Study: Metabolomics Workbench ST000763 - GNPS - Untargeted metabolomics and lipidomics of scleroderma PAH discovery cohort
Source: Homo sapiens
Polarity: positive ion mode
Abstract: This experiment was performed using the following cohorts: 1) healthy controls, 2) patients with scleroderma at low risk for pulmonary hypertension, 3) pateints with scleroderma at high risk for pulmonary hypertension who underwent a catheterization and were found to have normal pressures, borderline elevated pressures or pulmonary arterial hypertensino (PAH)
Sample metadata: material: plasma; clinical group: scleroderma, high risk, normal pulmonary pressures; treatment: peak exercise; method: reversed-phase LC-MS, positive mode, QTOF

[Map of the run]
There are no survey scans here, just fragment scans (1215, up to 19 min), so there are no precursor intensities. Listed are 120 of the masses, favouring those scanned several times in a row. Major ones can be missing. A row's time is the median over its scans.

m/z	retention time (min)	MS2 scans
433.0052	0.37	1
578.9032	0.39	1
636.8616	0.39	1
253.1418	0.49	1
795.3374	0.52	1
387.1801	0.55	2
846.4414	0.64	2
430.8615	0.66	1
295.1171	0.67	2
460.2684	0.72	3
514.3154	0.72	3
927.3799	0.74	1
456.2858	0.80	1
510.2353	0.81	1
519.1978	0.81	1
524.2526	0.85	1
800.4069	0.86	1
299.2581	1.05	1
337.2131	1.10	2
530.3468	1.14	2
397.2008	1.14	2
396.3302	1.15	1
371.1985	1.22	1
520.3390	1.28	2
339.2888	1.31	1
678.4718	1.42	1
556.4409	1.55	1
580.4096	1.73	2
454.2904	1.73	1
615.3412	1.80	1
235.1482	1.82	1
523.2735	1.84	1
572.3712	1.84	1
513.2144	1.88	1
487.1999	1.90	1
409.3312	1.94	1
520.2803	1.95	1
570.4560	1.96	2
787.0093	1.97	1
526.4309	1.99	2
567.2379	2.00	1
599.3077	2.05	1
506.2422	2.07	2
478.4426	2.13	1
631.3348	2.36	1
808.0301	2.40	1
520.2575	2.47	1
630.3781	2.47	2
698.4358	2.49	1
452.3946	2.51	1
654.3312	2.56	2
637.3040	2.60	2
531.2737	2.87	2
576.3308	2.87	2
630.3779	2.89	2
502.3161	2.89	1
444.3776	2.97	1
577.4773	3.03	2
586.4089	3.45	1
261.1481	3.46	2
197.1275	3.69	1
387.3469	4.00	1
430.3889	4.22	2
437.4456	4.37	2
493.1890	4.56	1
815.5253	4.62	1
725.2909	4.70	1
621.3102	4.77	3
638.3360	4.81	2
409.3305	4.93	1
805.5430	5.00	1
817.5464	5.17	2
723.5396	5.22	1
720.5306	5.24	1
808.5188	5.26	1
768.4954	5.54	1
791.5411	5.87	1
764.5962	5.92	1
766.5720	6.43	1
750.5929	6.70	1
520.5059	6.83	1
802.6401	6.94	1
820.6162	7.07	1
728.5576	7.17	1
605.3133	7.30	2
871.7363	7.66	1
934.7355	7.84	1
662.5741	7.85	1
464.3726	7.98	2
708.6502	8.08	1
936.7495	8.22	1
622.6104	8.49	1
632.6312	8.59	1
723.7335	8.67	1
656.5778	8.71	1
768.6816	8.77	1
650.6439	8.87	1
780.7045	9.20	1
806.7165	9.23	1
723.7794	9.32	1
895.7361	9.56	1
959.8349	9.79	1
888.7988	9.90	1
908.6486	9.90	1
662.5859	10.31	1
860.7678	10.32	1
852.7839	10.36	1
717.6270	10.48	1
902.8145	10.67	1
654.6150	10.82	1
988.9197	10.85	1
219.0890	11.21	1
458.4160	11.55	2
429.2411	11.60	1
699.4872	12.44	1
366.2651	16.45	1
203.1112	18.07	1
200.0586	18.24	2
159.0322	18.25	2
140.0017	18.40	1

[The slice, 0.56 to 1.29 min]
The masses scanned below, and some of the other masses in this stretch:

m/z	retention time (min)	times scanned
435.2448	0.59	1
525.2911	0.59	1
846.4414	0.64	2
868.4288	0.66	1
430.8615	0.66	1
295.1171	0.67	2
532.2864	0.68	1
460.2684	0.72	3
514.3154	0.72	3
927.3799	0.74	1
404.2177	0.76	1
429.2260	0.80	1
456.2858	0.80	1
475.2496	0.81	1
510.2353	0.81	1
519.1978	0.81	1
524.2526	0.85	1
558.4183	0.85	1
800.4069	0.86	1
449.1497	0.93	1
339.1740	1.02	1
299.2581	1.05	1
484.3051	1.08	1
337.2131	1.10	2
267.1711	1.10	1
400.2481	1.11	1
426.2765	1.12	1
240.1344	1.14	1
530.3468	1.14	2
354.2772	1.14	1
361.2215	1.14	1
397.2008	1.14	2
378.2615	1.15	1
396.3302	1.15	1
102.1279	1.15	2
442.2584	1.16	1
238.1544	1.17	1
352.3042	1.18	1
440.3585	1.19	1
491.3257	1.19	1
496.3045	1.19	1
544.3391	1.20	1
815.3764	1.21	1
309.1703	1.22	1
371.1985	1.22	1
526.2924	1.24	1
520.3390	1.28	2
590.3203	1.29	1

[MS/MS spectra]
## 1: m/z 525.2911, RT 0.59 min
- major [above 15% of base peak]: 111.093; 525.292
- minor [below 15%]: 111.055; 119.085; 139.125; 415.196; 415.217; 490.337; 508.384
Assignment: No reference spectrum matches. Formula: undetermined. Low-mass fragments fit 111.093 C6H11N2+, 111.055 C5H7N2O+.

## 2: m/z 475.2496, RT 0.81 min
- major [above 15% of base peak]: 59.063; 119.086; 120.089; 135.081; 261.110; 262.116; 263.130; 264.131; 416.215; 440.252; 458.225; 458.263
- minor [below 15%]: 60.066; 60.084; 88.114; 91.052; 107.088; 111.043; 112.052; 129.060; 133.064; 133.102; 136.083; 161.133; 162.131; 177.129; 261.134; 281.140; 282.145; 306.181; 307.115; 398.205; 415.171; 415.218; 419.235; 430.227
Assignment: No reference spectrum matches. Formula: undetermined. Precursor loses NH3 to 458.225. Low-mass fragments fit 161.133 C12H17+, 135.081 C9H11O+, 119.086 C9H11+.

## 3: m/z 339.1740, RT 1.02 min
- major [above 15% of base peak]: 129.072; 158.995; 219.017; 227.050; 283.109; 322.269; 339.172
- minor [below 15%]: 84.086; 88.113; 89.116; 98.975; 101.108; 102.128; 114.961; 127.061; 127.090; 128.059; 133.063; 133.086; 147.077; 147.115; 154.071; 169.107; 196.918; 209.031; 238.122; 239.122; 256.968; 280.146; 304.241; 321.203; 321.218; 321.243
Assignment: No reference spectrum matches. Formula: undetermined. Low-mass fragments fit 102.128 C6H16N+, 88.113 C5H14N+.

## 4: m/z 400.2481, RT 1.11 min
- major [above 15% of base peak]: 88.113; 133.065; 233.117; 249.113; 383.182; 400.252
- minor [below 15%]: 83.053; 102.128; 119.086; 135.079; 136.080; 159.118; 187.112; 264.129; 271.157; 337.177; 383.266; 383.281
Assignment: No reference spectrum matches. Ranked ion formulas (unconfirmed): C24H34NO4+ 0.79. The first would be C24H33NO4 as [M+H]+. Under C24H34NO4+: fragment formulas: 249.113 C14H17O4+, 233.117 C14H17O3+, 187.112 C13H15O+, 159.118 C12H15+, 133.065 C9H9O+, 119.086 C9H11+, 102.128 C6H16N+, 88.113 C5H14N+.

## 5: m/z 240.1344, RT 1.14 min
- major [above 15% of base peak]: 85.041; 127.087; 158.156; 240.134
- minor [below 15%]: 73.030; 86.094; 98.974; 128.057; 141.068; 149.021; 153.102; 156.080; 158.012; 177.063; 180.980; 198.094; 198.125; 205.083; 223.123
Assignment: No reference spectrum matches. Formula: undetermined. Precursor loses C2H2O to 198.125. Low-mass fragments fit 127.087 C6H11N2O+.

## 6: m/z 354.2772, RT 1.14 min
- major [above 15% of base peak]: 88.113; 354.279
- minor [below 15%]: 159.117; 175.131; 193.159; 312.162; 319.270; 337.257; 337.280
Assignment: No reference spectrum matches. Ranked ion formulas (unconfirmed): C24H36NO+ 0.14. Low-mass fragments fit 159.117 C12H15+, 88.113 C5H14N+.

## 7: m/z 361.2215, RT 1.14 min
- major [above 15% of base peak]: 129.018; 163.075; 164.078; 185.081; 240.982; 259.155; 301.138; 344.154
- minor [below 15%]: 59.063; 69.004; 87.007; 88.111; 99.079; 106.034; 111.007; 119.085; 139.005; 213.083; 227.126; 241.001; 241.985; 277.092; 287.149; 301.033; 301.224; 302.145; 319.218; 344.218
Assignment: Composition C18H33O7+; not identified further. Confidence 0.98. Likely class: Carboxylic acids and derivatives. A better scan would help confirm this.
Fragment ions:
  287.149: C14H23O6+
  259.155: C13H23O5+
  185.081: C9H13O4+
  163.075: C10H11O2+
  129.018: C5H5O4+
  111.007: C5H3O3+

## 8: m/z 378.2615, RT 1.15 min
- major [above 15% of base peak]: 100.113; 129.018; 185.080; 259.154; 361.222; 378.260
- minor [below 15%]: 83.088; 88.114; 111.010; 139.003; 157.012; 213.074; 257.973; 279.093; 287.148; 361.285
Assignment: C22H36NO4+; most likely C22H35NO4 as [M+H]+. No structure assigned. A better scan would help confirm this. Confidence 0.77.
Fragment ions:
  185.080: C9H13O4+
  129.018: C5H5O4+
  100.113: C6H14N+
Possible structures for C22H35NO4 [M+H]+ (probability):
  CCCCCCCCOC(=O)c1ccccc1C(=O)OCCN(CC)CC (12%)
  none of these (88%)

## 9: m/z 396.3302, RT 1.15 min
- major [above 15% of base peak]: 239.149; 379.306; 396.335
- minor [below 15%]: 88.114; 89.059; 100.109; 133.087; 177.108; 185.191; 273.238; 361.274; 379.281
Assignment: Tentatively 2-[2-[2-[2-(2-decoxyethoxy)ethoxy]ethoxy]ethoxy]ethanol, CCCCCCCCCCOCCOCCOCCOCCOCCO or a related isomer (C20H42O6, [M+NH4]+). Confidence 0.50. Likely class: Organooxygen compounds.
Fragment ions:
  396.335: C20H46NO6+ (precursor)
  379.306: C20H43O6+
  239.149: C10H23O6+
  185.191: C12H25O+
  133.087: C6H13O3+
  89.059: C4H9O2+
Possible structures for C20H42O6 [M+NH4]+ (probability):
  2-[2-[2-[2-(2-decoxyethoxy)ethoxy]ethoxy]ethoxy]ethanol, CCCCCCCCCCOCCOCCOCCOCCOCCO (35%)
  CC(C)CCCCCCCOCCOCCOCCOCCOCCO (11%)
  CCCCCCC(C)CCOCCOCCOCCOCCOCCO (5%)
  CCCCC(C)CCCCOCCOCCOCCOCCOCCO (5%)
  CCCCCCCC(C)COCCOCCOCCOCCOCCO (5%)
  none of these (39%)

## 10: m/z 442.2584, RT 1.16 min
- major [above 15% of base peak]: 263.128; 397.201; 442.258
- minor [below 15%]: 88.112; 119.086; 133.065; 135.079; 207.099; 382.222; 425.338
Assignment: Ion formula probably C26H36NO5+. This ion alone may not settle the call. Confidence 0.73.
Fragment ions:
  442.258: C26H36NO5+ (precursor)
  397.201: C24H29O5+
  263.128: C15H19O4+
  133.065: C9H9O+
  119.086: C9H11+
  88.112: C5H14N+

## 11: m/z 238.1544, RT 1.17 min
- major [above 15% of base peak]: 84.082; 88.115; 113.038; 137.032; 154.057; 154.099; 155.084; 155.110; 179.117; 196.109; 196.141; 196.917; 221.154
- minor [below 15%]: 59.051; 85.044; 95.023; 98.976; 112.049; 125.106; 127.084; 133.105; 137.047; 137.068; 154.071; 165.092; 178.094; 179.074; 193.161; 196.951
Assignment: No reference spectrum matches. Formula: undetermined. Precursor loses C3H6 to 196.109. Low-mass fragments fit 165.092 C10H13O2+.

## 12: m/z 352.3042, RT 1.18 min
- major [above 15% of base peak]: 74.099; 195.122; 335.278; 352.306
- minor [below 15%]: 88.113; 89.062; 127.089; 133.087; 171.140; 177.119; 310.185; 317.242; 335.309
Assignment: Ion formula probably C18H42NO5+. The call may need more than this one scan. Confidence 0.55.
Fragment ions:
  352.306: C18H42NO5+ (precursor)
  335.278: C18H39O5+
Possible structures for C18H38O5 [M+NH4]+ (probability):
  2-[2-[2-(2-decoxyethoxy)ethoxy]ethoxy]ethanol, CCCCCCCCCCOCCOCCOCCOCCO (17%)
  2-[2-[2-(2-decan-2-yloxyethoxy)ethoxy]ethoxy]ethanol, CCCCCCCCC(C)OCCOCCOCCOCCO (10%)
  none of these (73%)

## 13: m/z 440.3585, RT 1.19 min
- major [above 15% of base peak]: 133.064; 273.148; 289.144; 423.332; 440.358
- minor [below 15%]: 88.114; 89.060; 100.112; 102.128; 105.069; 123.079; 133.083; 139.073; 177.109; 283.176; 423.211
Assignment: Ion formula probably C22H50NO7+. A better scan would help confirm this.

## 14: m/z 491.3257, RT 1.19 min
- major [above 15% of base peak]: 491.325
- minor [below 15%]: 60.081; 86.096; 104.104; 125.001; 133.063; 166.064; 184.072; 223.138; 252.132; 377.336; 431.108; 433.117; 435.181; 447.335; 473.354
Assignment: Ion formula probably C24H48N2O6P+. A better scan would help confirm this.

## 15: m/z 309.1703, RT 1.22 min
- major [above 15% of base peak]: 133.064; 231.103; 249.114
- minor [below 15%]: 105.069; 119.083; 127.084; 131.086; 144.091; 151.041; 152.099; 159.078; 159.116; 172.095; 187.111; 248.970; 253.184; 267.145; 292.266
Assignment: Ion formula probably C17H25O5+. A better scan would help confirm this. Confidence 0.72.
Fragment ions:
  249.114: C14H17O4+
  231.103: C14H15O3+
  133.064: C9H9O+
  131.086: C10H11+
  105.069: C8H9+

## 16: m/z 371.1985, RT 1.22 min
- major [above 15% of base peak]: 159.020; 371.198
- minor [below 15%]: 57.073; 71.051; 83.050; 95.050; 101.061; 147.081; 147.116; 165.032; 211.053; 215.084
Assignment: Reads as metal adduct ion. Confidence 0.51.

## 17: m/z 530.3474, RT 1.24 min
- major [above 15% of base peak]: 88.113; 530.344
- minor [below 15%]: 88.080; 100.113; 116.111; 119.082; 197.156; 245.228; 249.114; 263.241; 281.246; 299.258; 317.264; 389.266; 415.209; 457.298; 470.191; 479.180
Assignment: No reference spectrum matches. Formula: undetermined. Low-mass fragments fit 100.113 C6H14N+, 88.113 C5H14N+.

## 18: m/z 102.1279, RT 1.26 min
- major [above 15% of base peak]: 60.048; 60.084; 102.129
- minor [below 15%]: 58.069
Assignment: Ion formula probably C6H16N+.

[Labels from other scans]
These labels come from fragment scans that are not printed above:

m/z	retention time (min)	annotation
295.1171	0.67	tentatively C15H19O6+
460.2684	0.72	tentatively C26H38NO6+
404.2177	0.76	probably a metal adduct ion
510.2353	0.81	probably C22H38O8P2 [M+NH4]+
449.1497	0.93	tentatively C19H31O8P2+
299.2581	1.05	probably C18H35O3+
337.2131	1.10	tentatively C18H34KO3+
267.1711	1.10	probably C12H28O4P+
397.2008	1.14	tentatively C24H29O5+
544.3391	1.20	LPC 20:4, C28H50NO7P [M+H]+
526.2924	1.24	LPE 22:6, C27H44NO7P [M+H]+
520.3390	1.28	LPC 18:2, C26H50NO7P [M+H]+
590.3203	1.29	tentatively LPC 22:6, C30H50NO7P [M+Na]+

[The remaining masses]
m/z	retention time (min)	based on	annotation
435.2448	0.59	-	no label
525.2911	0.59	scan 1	no label
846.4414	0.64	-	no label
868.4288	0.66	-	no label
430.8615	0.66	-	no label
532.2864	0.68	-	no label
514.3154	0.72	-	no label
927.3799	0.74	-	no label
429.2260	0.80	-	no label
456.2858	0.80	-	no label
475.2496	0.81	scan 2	no label
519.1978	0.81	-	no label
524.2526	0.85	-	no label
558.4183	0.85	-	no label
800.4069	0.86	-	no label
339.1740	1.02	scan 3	no label
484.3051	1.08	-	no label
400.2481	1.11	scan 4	no label
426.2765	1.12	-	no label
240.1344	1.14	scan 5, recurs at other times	no label (perhaps background, or a peak's tail)
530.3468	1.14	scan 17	no label
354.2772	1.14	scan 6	no label
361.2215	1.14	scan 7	probably C18H33O7+
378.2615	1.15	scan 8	probably C22H35NO4 [M+H]+
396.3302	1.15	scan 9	tentatively 2-[2-[2-[2-(2-decoxyethoxy)ethoxy]ethoxy]ethoxy]ethanol or an isomer, C20H42O6 [M+NH4]+, usually a lab contaminant
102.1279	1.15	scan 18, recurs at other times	tentatively C6H16N+ (perhaps background, or a peak's tail)
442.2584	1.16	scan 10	tentatively C26H36NO5+
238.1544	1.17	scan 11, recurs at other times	no label (perhaps background, or a peak's tail)
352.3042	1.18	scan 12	tentatively C18H42NO5+
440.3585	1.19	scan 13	tentatively C22H50NO7+
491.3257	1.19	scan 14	tentatively C24H48N2O6P+
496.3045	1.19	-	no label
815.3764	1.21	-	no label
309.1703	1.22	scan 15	tentatively C17H25O5+
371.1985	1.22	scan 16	probably a metal adduct ion